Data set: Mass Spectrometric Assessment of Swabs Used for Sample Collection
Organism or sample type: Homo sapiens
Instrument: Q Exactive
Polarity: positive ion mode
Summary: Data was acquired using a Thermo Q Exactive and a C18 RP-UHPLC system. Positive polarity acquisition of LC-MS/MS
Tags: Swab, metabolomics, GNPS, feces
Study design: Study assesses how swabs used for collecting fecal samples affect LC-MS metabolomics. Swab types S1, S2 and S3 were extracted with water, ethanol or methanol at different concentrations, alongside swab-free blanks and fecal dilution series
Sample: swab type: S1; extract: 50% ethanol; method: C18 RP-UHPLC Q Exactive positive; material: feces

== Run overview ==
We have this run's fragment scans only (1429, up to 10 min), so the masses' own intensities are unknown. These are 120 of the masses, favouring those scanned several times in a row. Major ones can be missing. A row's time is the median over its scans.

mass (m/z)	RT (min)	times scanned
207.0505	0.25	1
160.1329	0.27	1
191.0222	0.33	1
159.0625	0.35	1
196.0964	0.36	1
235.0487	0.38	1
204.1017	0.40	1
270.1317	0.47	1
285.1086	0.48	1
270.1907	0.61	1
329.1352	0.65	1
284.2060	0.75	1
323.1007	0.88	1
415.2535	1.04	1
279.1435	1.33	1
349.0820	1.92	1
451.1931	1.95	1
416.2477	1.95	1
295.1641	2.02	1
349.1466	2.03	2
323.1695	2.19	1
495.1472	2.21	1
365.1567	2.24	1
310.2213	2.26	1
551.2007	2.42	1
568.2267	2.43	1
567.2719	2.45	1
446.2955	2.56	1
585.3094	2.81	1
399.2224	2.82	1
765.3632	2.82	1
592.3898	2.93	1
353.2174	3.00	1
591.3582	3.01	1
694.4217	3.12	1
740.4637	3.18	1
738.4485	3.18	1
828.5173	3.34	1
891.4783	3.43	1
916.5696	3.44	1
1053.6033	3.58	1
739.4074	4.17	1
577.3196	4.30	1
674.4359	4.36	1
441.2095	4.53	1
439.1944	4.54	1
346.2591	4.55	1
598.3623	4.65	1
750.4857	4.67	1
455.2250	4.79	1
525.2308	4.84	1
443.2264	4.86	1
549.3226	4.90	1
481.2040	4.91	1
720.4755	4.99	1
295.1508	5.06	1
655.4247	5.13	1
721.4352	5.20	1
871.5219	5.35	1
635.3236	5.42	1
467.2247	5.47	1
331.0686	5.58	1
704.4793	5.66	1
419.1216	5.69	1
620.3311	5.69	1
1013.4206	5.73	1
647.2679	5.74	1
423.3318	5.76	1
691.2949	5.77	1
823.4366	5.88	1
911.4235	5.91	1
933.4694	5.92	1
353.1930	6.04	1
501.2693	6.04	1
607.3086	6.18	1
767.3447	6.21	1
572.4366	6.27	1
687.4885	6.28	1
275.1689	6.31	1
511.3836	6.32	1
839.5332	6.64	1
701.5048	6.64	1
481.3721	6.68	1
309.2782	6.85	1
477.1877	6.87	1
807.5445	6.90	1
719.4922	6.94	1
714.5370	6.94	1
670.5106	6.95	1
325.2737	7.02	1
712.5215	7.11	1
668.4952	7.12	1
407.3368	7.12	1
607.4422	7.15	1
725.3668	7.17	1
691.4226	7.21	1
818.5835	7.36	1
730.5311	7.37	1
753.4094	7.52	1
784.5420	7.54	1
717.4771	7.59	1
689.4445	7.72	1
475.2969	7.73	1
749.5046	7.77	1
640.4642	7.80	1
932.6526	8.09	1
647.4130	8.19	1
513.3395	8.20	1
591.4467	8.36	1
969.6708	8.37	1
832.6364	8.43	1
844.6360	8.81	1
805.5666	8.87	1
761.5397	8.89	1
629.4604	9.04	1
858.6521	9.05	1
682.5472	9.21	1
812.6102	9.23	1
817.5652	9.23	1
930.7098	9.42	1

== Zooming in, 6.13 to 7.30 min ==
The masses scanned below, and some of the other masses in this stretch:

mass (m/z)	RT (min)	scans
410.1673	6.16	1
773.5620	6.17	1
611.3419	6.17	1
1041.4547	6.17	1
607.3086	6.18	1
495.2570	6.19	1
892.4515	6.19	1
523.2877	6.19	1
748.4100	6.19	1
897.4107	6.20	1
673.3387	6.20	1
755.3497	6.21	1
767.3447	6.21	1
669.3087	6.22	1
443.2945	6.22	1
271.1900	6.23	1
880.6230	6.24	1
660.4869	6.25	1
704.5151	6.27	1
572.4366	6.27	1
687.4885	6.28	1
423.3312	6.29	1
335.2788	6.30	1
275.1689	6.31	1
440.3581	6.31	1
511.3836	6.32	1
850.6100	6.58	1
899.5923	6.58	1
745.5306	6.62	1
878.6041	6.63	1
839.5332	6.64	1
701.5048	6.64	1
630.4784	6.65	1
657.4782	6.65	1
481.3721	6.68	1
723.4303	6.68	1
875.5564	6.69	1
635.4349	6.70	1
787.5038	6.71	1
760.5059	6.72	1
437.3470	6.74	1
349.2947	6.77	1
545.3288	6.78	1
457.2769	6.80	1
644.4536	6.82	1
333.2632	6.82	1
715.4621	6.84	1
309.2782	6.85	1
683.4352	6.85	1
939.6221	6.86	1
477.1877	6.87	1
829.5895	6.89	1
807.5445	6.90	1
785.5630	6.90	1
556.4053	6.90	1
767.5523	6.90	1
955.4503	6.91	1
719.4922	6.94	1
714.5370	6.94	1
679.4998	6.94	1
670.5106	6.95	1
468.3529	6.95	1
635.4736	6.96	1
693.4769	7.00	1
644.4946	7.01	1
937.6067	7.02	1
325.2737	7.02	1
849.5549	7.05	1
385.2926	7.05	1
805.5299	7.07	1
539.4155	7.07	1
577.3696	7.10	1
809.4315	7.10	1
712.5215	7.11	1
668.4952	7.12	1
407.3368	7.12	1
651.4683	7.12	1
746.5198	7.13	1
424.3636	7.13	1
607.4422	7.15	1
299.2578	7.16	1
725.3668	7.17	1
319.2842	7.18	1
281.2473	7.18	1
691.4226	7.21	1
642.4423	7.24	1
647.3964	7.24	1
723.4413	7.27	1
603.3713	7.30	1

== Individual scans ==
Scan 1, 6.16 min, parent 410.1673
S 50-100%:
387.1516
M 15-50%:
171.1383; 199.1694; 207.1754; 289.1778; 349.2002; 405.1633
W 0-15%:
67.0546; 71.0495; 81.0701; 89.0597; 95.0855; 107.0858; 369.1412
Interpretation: Small ions: 171.1383 C10H19O2+, 107.0858 C8H11+, 95.0855 C7H11+, 89.0597 C4H9O2+, 81.0701 C6H9+, 71.0495 C4H7O+, 67.0546 C5H7+.

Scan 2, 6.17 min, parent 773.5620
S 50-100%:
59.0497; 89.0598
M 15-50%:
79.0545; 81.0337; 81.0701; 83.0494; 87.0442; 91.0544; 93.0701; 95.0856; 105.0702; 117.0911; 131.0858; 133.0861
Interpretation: [M+H]+ of C39H80O14; best candidate, uncertain: CC(O)COC(C)COC(C)COC(C)COC(C)COC(C)COC(C)COC(C)COC(C)COC(C)COC(C)COC(C)COC(C)CO. A better scan would help confirm this.
Peak assignments:
- 59.0497 C3H7O+
- 79.0545 C6H7+
- 81.0337 C5H5O+
- 81.0701 C6H9+
- 83.0494 C5H7O+
- 87.0442 C4H7O2+
- 89.0598 C4H9O2+
- 91.0544 C7H7+
- 93.0701 C7H9+
- 95.0856 C7H11+
- 105.0702 C8H9+
- 117.0911 C6H13O2+
- 131.0858 C10H11+
Structure candidates for C39H80O14 [M+H]+, most likely first:
- CC(O)COC(C)COC(C)COC(C)COC(C)COC(C)COC(C)COC(C)COC(C)COC(C)COC(C)COC(C)COC(C)CO 0.60
- other 0.40

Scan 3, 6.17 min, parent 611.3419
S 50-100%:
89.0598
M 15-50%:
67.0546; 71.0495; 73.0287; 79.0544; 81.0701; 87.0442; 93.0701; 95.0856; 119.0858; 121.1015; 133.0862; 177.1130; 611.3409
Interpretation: Tentative formulas, best first: C32H51O11+, score 0.75. The first would be C32H50O11 as [M+H]+. Assuming C32H51O11+: assigned ions: 121.1015 C9H13+, 119.0858 C9H11+, 95.0856 C7H11+, 93.0701 C7H9+, 89.0598 C4H9O2+, 87.0442 C4H7O2+, 81.0701 C6H9+, 79.0544 C6H7+, 73.0287 C3H5O2+, 71.0495 C4H7O+, 67.0546 C5H7+.

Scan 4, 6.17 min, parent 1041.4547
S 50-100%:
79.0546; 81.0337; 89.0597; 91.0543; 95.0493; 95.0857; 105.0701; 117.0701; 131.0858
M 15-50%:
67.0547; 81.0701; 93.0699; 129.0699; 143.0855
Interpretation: Small ions: 143.0855 C11H11+, 131.0858 C10H11+, 129.0699 C10H9+, 117.0701 C9H9+, 105.0701 C8H9+, 95.0857 C7H11+, 95.0493 C6H7O+, 93.0699 C7H9+, 91.0543 C7H7+, 89.0597 C4H9O2+, 81.0701 C6H9+, 81.0337 C5H5O+, 79.0546 C6H7+, 67.0547 C5H7+. Possible markers: 91.0543 (benzyl or tropylium), 89.0597 (polyethylene glycol unit).

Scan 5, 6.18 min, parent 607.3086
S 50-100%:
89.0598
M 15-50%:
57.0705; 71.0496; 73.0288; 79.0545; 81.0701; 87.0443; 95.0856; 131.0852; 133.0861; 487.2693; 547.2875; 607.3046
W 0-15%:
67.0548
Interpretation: Tentative formulas, best first: C30H48NaO11+, score 0.26. Mass differences fit C2H4O2 to 547.2875. Small ions: 131.0852 C10H11+, 95.0856 C7H11+, 89.0598 C4H9O2+, 87.0443 C4H7O2+, 81.0701 C6H9+, 79.0545 C6H7+, 73.0288 C3H5O2+, 71.0496 C4H7O+, 67.0548 C5H7+, 57.0705 C4H9+. Possible markers: 89.0598 (polyethylene glycol unit).

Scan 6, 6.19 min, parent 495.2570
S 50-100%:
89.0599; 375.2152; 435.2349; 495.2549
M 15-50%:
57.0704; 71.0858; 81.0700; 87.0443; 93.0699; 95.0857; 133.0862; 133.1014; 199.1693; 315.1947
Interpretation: Likely formula C24H40O9 ([M+Na]+, ion C24H40NaO9+).
Peak assignments:
- 57.0704 C4H9+
- 71.0858 C5H11+
- 81.0700 C6H9+
- 87.0443 C4H7O2+
- 89.0599 C4H9O2+
- 93.0699 C7H9+
- 95.0857 C7H11+
- 199.1693 C12H23O2+
- 315.1947 C18H28NaO3+
- 435.2349 C22H36NaO7+
- 495.2549 C24H40NaO9+ precursor

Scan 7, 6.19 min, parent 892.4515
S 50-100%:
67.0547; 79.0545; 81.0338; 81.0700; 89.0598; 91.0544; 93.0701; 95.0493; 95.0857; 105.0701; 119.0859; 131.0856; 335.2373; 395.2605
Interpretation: Small ions: 131.0856 C10H11+, 119.0859 C9H11+, 105.0701 C8H9+, 95.0857 C7H11+, 95.0493 C6H7O+, 93.0701 C7H9+, 91.0544 C7H7+, 89.0598 C4H9O2+, 81.0700 C6H9+, 81.0338 C5H5O+, 79.0545 C6H7+, 67.0547 C5H7+. Possible markers: 91.0544 (benzyl or tropylium), 89.0598 (polyethylene glycol unit).

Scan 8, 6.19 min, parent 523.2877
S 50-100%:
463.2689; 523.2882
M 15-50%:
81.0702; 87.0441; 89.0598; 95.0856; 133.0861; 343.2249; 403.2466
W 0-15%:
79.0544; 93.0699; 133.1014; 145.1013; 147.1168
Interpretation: Likely formula C26H44O9 ([M+Na]+, ion C26H44NaO9+).
Peak assignments:
- 79.0544 C6H7+
- 81.0702 C6H9+
- 87.0441 C4H7O2+
- 89.0598 C4H9O2+
- 93.0699 C7H9+
- 95.0856 C7H11+
- 145.1013 C11H13+
- 147.1168 C11H15+
- 343.2249 C20H32NaO3+
- 523.2882 C26H44NaO9+ precursor

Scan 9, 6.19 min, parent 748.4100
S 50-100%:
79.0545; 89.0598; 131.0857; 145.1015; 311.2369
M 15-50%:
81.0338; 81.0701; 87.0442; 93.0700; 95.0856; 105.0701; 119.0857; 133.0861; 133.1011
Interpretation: Likely formula C36H58O15 ([M+NH4]+, ion C36H62NO15+).
Peak assignments:
- 79.0545 C6H7+
- 81.0338 C5H5O+
- 81.0701 C6H9+
- 87.0442 C4H7O2+
- 89.0598 C4H9O2+
- 93.0700 C7H9+
- 95.0856 C7H11+
- 105.0701 C8H9+
- 119.0857 C9H11+
- 131.0857 C10H11+
- 145.1015 C11H13+
- 311.2369 C22H31O+

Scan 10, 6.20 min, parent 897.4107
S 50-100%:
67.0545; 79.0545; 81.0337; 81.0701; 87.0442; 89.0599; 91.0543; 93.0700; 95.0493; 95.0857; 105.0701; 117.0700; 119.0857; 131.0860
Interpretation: Small ions: 131.0860 C10H11+, 119.0857 C9H11+, 117.0700 C9H9+, 105.0701 C8H9+, 95.0857 C7H11+, 95.0493 C6H7O+, 93.0700 C7H9+, 91.0543 C7H7+, 89.0599 C4H9O2+, 87.0442 C4H7O2+, 81.0701 C6H9+, 81.0337 C5H5O+, 79.0545 C6H7+, 67.0545 C5H7+. Possible markers: 91.0543 (benzyl or tropylium), 89.0599 (polyethylene glycol unit).

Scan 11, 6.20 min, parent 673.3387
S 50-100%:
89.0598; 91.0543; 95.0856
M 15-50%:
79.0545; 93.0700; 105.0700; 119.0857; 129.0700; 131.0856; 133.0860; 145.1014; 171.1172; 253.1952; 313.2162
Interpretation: Tentative composition C33H53O14+. A better scan would help confirm this.
Peak assignments:
- 79.0545 C6H7+
- 89.0598 C4H9O2+
- 91.0543 C7H7+
- 93.0700 C7H9+
- 95.0856 C7H11+
- 105.0700 C8H9+
- 119.0857 C9H11+
- 129.0700 C10H9+
- 131.0856 C10H11+
- 145.1014 C11H13+
- 171.1172 C13H15+
- 253.1952 C19H25+
- 313.2162 C21H29O2+

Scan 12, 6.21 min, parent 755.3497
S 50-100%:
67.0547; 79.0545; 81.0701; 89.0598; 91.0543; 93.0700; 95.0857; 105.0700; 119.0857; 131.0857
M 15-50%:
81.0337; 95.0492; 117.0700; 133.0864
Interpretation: Tentative formulas, best first: C37H55O16+, score 0.36. Small ions: 131.0857 C10H11+, 119.0857 C9H11+, 117.0700 C9H9+, 105.0700 C8H9+, 95.0857 C7H11+, 95.0492 C6H7O+, 93.0700 C7H9+, 91.0543 C7H7+, 89.0598 C4H9O2+, 81.0701 C6H9+, 81.0337 C5H5O+, 79.0545 C6H7+, 67.0547 C5H7+. Possible markers: 91.0543 (benzyl or tropylium), 89.0598 (polyethylene glycol unit).

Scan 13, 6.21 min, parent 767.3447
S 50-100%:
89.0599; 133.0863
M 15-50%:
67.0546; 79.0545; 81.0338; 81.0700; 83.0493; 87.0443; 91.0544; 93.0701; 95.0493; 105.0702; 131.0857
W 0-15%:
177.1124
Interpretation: Small ions: 131.0857 C10H11+, 105.0702 C8H9+, 95.0493 C6H7O+, 93.0701 C7H9+, 91.0544 C7H7+, 89.0599 C4H9O2+, 87.0443 C4H7O2+, 83.0493 C5H7O+, 81.0700 C6H9+, 81.0338 C5H5O+, 79.0545 C6H7+, 67.0546 C5H7+. Possible markers: 91.0544 (benzyl or tropylium), 89.0599 (polyethylene glycol unit).

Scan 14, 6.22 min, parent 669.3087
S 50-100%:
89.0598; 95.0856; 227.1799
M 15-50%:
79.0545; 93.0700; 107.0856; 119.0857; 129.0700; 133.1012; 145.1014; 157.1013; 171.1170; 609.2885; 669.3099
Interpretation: Tentative formulas, best first: C33H49O14+, score 0.15; C28H49N2O16+, score 0.13; C26H54O17P+, score 0.12. Mass differences fit C2H4O2 to 609.2885. Small ions: 171.1170 C13H15+, 157.1013 C12H13+, 145.1014 C11H13+, 129.0700 C10H9+, 119.0857 C9H11+, 107.0856 C8H11+, 95.0856 C7H11+, 93.0700 C7H9+, 89.0598 C4H9O2+, 79.0545 C6H7+. Possible markers: 89.0598 (polyethylene glycol unit).

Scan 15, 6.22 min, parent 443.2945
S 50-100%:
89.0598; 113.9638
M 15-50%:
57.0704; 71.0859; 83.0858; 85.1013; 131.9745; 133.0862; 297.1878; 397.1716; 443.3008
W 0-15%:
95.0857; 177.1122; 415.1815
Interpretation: Small ions: 95.0857 C7H11+, 89.0598 C4H9O2+, 85.1013 C6H13+, 83.0858 C6H11+, 71.0859 C5H11+, 57.0704 C4H9+. Possible markers: 89.0598 (polyethylene glycol unit).

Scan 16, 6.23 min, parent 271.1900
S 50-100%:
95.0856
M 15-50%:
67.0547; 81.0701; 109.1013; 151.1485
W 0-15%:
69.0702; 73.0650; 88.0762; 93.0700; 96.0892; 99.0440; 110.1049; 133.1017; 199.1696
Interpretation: Likely formula C15H26O4 ([M+H]+, ion C15H27O4+).
Peak assignments:
- 67.0547 C5H7+
- 73.0650 C4H9O+
- 81.0701 C6H9+
- 95.0856 C7H11+
- 109.1013 C8H13+
- 151.1485 C11H19+
- 199.1696 C12H23O2+

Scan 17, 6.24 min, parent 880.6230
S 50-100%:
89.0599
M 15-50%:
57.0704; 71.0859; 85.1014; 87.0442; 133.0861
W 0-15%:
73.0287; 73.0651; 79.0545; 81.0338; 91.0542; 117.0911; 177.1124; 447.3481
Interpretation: Likely formula C42H86O17 ([M+NH4]+, ion C42H90NO17+).
Peak assignments:
- 57.0704 C4H9+
- 71.0859 C5H11+
- 73.0287 C3H5O2+
- 73.0651 C4H9O+
- 79.0545 C6H7+
- 81.0338 C5H5O+
- 85.1014 C6H13+
- 87.0442 C4H7O2+
- 89.0599 C4H9O2+
- 117.0911 C6H13O2+
- 447.3481 C28H47O4+
Structure candidates for C42H86O17 [M+NH4]+, most likely first:
- CCCCCCCCCCOCCOCCOCCOCCOCCOCCOCCOCCOCCOCCOCCOCCOCCOCCOCCOCCO 0.28
- other 0.72

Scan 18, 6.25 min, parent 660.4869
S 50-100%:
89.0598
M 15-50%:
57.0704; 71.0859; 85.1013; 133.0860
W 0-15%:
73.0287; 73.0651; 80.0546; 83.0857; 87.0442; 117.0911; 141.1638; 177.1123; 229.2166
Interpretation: [M+NH4]+ of C32H66O12; a weak lead is CCCCCCCCCCOCCOCCOCCOCCOCCOCCOCCOCCOCCOCCOCCO or something close to it. Class: Organooxygen compounds.
Peak assignments:
- 57.0704 C4H9+
- 71.0859 C5H11+
- 73.0287 C3H5O2+
- 73.0651 C4H9O+
- 85.1013 C6H13+
- 87.0442 C4H7O2+
- 89.0598 C4H9O2+
- 117.0911 C6H13O2+

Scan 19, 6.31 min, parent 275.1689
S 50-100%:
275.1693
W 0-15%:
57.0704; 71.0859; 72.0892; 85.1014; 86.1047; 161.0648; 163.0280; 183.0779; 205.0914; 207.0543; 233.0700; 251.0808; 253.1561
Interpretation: Small ions: 85.1014 C6H13+, 71.0859 C5H11+, 57.0704 C4H9+.

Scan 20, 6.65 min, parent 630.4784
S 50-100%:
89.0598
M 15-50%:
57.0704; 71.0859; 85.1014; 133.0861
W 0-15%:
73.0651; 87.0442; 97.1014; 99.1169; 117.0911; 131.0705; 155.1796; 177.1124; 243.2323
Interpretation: [M+NH4]+ of C31H64O11; a weak lead is CCCCCCCCCCCOCCOCCOCCOCCOCCOCCOCCOCCOCCOCCO or something close to it. Class: Organooxygen compounds.
Peak assignments:
- 57.0704 C4H9+
- 71.0859 C5H11+
- 73.0651 C4H9O+
- 85.1014 C6H13+
- 87.0442 C4H7O2+
- 89.0598 C4H9O2+
- 117.0911 C6H13O2+

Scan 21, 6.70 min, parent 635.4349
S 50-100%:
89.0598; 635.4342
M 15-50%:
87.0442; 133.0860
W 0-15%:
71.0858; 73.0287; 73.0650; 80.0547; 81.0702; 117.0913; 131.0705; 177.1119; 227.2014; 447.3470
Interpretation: Appears at about the same time as scan 20, and the two masses fit one molecule, C31H64O11, as [M+NH4]+ there and [M+Na]+ here. So this ion is probably C31H64NaO11+.
Peak assignments:
- 73.0287 C3H5O2+
- 73.0650 C4H9O+
- 87.0442 C4H7O2+
- 89.0598 C4H9O2+
- 131.0705 C6H11O3+
- 635.4342 C31H64NaO11+ precursor

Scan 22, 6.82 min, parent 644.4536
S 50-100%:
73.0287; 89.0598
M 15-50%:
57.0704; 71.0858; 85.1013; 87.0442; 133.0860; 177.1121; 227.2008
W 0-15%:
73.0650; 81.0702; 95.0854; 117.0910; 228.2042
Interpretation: Small ions: 117.0910 C6H13O2+, 89.0598 C4H9O2+, 87.0442 C4H7O2+, 85.1013 C6H13+, 73.0650 C4H9O+, 73.0287 C3H5O2+, 71.0858 C5H11+, 57.0704 C4H9+. Possible markers: 89.0598 (polyethylene glycol unit).

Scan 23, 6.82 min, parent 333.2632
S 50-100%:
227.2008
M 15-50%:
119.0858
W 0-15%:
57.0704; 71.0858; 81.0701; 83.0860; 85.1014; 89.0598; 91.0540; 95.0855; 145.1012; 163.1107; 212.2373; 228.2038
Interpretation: [M+H]+ of C18H36O5; a weak lead is 2-[2-(2-hydroxyethoxy)ethoxy]ethyl dodecanoate, CCCCCCCCCCCC(=O)OCCOCCOCCO or something close to it. Class: Fatty Acyls.
Peak assignments:
- 57.0704 C4H9+
- 71.0858 C5H11+
- 85.1014 C6H13+
- 91.0540 C7H7+
- 95.0855 C7H11+
- 119.0858 C9H11+
- 227.2008 C14H27O2+

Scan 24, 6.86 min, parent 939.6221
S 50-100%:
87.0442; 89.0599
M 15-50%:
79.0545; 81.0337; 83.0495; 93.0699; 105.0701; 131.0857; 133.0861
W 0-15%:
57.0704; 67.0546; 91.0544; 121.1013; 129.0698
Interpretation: Small ions: 131.0857 C10H11+, 129.0698 C10H9+, 121.1013 C9H13+, 105.0701 C8H9+, 93.0699 C7H9+, 91.0544 C7H7+, 89.0599 C4H9O2+, 87.0442 C4H7O2+, 83.0495 C5H7O+, 81.0337 C5H5O+, 79.0545 C6H7+, 67.0546 C5H7+, 57.0704 C4H9+. Possible markers: 89.0599 (polyethylene glycol unit).

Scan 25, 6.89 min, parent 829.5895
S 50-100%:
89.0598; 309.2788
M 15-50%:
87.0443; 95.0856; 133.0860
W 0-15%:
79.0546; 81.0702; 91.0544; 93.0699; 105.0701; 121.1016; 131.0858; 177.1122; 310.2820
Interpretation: Small ions: 131.0858 C10H11+, 121.1016 C9H13+, 105.0701 C8H9+, 95.0856 C7H11+, 93.0699 C7H9+, 91.0544 C7H7+, 89.0598 C4H9O2+, 87.0443 C4H7O2+, 81.0702 C6H9+, 79.0546 C6H7+. Possible markers: 89.0598 (polyethylene glycol unit).

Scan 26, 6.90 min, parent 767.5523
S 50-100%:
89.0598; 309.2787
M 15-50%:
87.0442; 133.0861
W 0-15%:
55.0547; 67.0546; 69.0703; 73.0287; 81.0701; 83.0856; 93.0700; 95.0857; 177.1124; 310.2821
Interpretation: Tentative composition C40H79O13+.
Peak assignments:
- 55.0547 C4H7+
- 67.0546 C5H7+
- 69.0703 C5H9+
- 73.0287 C3H5O2+
- 81.0701 C6H9+
- 83.0856 C6H11+
- 87.0442 C4H7O2+
- 89.0598 C4H9O2+
- 93.0700 C7H9+
- 95.0857 C7H11+
- 309.2787 C20H37O2+
Structure candidates for C40H78O13 [M+H]+, most likely first:
- CCCCCCCCC=CCCCCCCCC(=O)OCCOCCOCCOCCOCCOCCOCCOCCOCCOCCOCCO (in silico) 0.14
- other 0.86

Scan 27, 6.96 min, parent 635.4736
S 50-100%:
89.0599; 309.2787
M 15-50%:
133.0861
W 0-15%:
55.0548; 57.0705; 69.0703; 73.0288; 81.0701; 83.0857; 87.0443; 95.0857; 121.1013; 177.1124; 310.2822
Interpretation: [M+H]+ of C34H66O10; a weak lead is CCCCCCCCC=CCCCCCCCC(=O)OCCOCCOCCOCCOCCOCCOCCOCCO or something close to it. Class: Fatty Acyls.
Peak assignments:
- 55.0548 C4H7+
- 57.0705 C4H9+
- 69.0703 C5H9+
- 73.0288 C3H5O2+
- 81.0701 C6H9+
- 83.0857 C6H11+
- 87.0443 C4H7O2+
- 95.0857 C7H11+
- 121.1013 C9H13+
- 309.2787 C20H37O2+
Structure candidates for C34H66O10 [M+H]+, most likely first:
- CCCCCCCCC=CCCCCCCCC(=O)OCCOCCOCCOCCOCCOCCOCCOCCO 0.37
- other 0.63

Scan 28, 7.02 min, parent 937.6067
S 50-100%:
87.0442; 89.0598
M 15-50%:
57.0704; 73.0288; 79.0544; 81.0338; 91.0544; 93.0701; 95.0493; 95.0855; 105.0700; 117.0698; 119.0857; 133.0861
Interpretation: Small ions: 119.0857 C9H11+, 117.0698 C9H9+, 105.0700 C8H9+, 95.0855 C7H11+, 95.0493 C6H7O+, 93.0701 C7H9+, 91.0544 C7H7+, 89.0598 C4H9O2+, 87.0442 C4H7O2+, 81.0338 C5H5O+, 79.0544 C6H7+, 73.0288 C3H5O2+, 57.0704 C4H9+. Possible markers: 91.0544 (benzyl or tropylium), 89.0598 (polyethylene glycol unit).

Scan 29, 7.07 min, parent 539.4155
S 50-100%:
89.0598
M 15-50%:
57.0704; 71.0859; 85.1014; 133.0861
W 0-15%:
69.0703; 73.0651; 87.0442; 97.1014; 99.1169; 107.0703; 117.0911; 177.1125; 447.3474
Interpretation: Likely Octaethylene glycol monododecyl ether, CCCCCCCCCCCCOCCOCCOCCOCCOCCOCCOCCOCCO or a close isomer (C28H58O9, [M+H]+). Class: Organooxygen compounds.
Peak assignments:
- 57.0704 C4H9+
- 71.0859 C5H11+
- 73.0651 C4H9O+
- 85.1014 C6H13+
- 87.0442 C4H7O2+
- 89.0598 C4H9O2+
- 117.0911 C6H13O2+

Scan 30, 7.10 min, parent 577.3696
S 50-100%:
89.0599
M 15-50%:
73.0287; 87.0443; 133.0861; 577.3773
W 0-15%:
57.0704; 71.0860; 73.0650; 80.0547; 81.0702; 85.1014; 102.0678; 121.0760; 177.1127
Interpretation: Appears at about the same time as scan 29, and the two masses fit one molecule, C28H58O9, as [M+H]+ there and [M+K]+ here. [M+K]+ of C28H58O9; a weak lead is Octaethylene glycol monododecyl ether, CCCCCCCCCCCCOCCOCCOCCOCCOCCOCCOCCOCCO or something close to it. Class: Organooxygen compounds. Another ion of the same compound would help confirm this.
Peak assignments:
- 57.0704 C4H9+
- 71.0860 C5H11+
- 73.0287 C3H5O2+
- 73.0650 C4H9O+
- 81.0702 C6H9+
- 85.1014 C6H13+
- 87.0443 C4H7O2+
- 89.0599 C4H9O2+
- 577.3773 C28H58KO9+ precursor

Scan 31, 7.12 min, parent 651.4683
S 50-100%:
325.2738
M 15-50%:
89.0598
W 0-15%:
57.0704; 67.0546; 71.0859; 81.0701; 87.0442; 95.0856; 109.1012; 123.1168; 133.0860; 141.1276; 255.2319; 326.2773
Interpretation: Tentative composition C34H67O11+. Another ion of the same compound would help confirm this.
Peak assignments:
- 57.0704 C4H9+
- 71.0859 C5H11+
- 81.0701 C6H9+
- 89.0598 C4H9O2+
- 95.0856 C7H11+
- 141.1276 C9H17O+
- 325.2738 C20H37O3+

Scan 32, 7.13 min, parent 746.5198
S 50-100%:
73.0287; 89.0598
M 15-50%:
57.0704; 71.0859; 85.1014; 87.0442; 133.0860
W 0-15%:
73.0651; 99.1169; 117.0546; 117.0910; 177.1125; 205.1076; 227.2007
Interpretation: Tentative formulas, best first: C43H72NO9+, score 0.80. The first would be C43H71NO9 as [M+H]+. Assuming C43H72NO9+: assigned ions: 227.2007 C14H27O2+, 205.1076 C9H17O5+, 117.0910 C6H13O2+, 117.0546 C5H9O3+, 99.1169 C7H15+, 87.0442 C4H7O2+, 85.1014 C6H13+, 73.0651 C4H9O+, 73.0287 C3H5O2+, 71.0859 C5H11+, 57.0704 C4H9+.

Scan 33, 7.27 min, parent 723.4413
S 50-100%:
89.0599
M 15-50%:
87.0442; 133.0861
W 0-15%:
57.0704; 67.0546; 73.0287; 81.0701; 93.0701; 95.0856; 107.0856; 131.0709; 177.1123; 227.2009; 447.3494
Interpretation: Tentative formulas, best first: C38H63N2O11+, score 0.23. Small ions: 89.0599 C4H9O2+, 87.0442 C4H7O2+, 81.0701 C6H9+, 73.0287 C3H5O2+. Possible markers: 89.0599 (polyethylene glycol unit).

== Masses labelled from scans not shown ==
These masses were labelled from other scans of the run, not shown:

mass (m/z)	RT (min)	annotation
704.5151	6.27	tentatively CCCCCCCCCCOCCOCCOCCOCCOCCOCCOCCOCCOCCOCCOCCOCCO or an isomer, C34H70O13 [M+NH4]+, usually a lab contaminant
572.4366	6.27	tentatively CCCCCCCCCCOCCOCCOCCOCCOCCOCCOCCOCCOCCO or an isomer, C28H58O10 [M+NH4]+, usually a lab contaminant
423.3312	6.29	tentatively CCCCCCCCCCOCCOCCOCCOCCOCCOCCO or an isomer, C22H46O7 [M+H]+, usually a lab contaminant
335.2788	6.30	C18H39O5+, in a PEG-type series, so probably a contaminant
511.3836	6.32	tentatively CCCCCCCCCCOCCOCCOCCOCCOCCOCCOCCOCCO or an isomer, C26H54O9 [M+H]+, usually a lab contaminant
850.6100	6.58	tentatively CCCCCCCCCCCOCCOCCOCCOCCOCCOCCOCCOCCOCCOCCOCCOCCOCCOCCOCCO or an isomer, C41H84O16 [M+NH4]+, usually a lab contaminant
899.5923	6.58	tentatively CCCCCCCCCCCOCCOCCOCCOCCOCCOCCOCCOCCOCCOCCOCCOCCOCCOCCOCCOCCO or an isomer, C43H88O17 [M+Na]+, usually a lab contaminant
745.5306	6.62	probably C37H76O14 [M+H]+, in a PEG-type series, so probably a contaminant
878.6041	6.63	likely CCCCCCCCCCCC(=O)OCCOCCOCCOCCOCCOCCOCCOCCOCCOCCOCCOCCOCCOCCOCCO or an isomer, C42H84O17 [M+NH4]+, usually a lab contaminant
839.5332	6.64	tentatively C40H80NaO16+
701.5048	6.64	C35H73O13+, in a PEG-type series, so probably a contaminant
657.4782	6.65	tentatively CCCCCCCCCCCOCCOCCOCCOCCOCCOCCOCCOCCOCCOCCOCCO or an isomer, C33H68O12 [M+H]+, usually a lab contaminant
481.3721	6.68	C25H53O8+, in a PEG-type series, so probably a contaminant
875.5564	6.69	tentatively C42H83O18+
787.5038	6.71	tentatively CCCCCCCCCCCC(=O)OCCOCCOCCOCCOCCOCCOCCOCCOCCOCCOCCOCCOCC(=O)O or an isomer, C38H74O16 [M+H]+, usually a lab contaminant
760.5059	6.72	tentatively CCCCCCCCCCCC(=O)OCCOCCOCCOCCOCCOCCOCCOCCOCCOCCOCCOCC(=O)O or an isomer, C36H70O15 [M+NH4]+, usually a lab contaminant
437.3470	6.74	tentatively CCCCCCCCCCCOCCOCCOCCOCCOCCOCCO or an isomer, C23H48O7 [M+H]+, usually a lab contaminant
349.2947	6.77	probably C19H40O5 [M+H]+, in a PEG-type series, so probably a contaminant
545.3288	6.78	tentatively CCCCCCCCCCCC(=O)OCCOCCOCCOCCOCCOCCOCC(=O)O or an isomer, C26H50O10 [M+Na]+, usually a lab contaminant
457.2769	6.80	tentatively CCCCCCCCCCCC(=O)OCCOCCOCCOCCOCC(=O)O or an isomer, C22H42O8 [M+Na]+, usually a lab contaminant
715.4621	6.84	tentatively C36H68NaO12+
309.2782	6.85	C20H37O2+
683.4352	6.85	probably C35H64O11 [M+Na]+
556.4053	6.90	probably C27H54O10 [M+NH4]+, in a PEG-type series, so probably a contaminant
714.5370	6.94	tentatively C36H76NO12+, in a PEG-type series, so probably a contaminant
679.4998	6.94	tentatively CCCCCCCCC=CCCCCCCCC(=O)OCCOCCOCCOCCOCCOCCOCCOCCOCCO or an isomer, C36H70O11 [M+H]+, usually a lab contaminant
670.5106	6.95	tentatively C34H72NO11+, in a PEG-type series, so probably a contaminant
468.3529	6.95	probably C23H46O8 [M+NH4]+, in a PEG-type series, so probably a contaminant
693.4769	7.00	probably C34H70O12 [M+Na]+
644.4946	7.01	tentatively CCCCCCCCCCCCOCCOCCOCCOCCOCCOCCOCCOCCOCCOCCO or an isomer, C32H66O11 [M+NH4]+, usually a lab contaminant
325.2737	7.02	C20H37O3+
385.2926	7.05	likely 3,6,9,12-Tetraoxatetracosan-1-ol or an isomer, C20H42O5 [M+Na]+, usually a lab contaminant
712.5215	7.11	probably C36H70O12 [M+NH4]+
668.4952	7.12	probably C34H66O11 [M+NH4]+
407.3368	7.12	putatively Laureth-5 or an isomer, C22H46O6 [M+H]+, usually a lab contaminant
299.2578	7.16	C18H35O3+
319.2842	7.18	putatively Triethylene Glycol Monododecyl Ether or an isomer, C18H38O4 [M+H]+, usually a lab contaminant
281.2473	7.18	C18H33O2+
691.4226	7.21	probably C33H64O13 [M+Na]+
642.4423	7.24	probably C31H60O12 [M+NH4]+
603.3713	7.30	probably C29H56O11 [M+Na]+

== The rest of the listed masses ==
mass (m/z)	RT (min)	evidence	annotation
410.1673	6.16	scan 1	unknown
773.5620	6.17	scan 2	tentatively CC(O)COC(C)COC(C)COC(C)COC(C)COC(C)COC(C)COC(C)COC(C)COC(C)COC(C)COC(C)COC(C)CO, C39H80O14 [M+H]+, usually a lab contaminant
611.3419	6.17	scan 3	unknown
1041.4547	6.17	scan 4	unknown
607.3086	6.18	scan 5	unknown
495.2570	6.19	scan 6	probably C24H40O9 [M+Na]+
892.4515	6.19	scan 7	unknown
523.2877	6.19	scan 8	probably C26H44O9 [M+Na]+
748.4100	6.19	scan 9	probably C36H58O15 [M+NH4]+
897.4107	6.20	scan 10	unknown
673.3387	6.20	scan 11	tentatively C33H53O14+
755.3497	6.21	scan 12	unknown
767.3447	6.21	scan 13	unknown
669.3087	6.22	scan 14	unknown
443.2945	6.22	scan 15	unknown
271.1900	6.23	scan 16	probably C15H26O4 [M+H]+
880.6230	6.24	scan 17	probably C42H86O17 [M+NH4]+
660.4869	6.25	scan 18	tentatively CCCCCCCCCCOCCOCCOCCOCCOCCOCCOCCOCCOCCOCCOCCO or an isomer, C32H66O12 [M+NH4]+, usually a lab contaminant
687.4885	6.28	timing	probably [M+H]+ of the molecule that gives 704.5151 (C34H70O13), usually a lab contaminant
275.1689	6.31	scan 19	unknown
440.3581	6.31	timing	probably [M+NH4]+ of the molecule that gives 423.3312 (tentatively CCCCCCCCCCOCCOCCOCCOCCOCCOCCO or an isomer), usually a lab contaminant
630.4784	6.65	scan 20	tentatively CCCCCCCCCCCOCCOCCOCCOCCOCCOCCOCCOCCOCCOCCO or an isomer, C31H64O11 [M+NH4]+, usually a lab contaminant
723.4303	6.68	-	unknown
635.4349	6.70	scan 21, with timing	probably [M+Na]+ of the molecule that gives 630.4784 (tentatively CCCCCCCCCCCOCCOCCOCCOCCOCCOCCOCCOCCOCCOCCO or an isomer), usually a lab contaminant
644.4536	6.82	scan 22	unknown
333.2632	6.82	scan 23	tentatively 2-[2-(2-hydroxyethoxy)ethoxy]ethyl dodecanoate or an isomer, C18H36O5 [M+H]+, usually a lab contaminant
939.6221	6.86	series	probably an ethoxylated polymer, in a series with steps of C2H4O
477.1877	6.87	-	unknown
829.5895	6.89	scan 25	unknown
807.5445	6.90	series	probably an ethoxylated polymer, in a series with steps of C2H4O
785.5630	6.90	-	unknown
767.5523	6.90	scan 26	tentatively C40H79O13+
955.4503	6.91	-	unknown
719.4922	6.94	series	probably an ethoxylated polymer, in a series with steps of C2H4O
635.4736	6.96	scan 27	tentatively CCCCCCCCC=CCCCCCCCC(=O)OCCOCCOCCOCCOCCOCCOCCOCCO or an isomer, C34H66O10 [M+H]+, usually a lab contaminant
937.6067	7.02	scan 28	unknown
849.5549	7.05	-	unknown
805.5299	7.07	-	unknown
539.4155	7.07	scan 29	likely Octaethylene glycol monododecyl ether or an isomer, C28H58O9 [M+H]+, usually a lab contaminant
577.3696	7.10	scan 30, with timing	probably [M+K]+ of the molecule that gives 539.4155 (likely Octaethylene glycol monododecyl ether or an isomer), usually a lab contaminant
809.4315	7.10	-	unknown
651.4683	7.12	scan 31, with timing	probably [M+H]+ of the molecule that gives 668.4952 (C34H66O11)
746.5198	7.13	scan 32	unknown
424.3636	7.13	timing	probably [M+NH4]+ of the molecule that gives 407.3368 (putatively Laureth-5 or an isomer), usually a lab contaminant
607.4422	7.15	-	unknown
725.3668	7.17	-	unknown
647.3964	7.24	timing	probably [M+Na]+ of the molecule that gives 642.4423 (C31H60O12)
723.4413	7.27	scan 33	unknown

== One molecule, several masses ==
- At 6.27 min, 2 masses probably come from one molecule, tentatively CCCCCCCCCCOCCOCCOCCOCCOCCOCCOCCOCCOCCOCCOCCOCCO or an isomer (C34H70O13), usually a lab contaminant: 704.5151 [M+NH4]+ and 687.4885 [M+H]+.
- At 6.29 min, 2 masses probably come from one molecule, tentatively CCCCCCCCCCOCCOCCOCCOCCOCCOCCO or an isomer (C22H46O7), usually a lab contaminant: 423.3312 [M+H]+ and 440.3581 [M+NH4]+.
- At 6.65 min, 2 masses probably come from one molecule, tentatively CCCCCCCCCCCOCCOCCOCCOCCOCCOCCOCCOCCOCCOCCO or an isomer (C31H64O11), usually a lab contaminant: 630.4784 [M+NH4]+ and 635.4349 [M+Na]+.
- At 7.07 min, 2 masses probably come from one molecule, likely Octaethylene glycol monododecyl ether or an isomer (C28H58O9), usually a lab contaminant: 539.4155 [M+H]+ and 577.3696 [M+K]+.
- At 7.12 min, 2 masses probably come from one molecule, C34H66O11: 668.4952 [M+NH4]+ and 651.4683 [M+H]+.
- At 7.12 min, 2 masses probably come from one molecule, putatively Laureth-5 or an isomer (C22H46O6), usually a lab contaminant: 407.3368 [M+H]+ and 424.3636 [M+NH4]+.
- At 7.24 min, 2 masses probably come from one molecule, C31H60O12: 642.4423 [M+NH4]+ and 647.3964 [M+Na]+.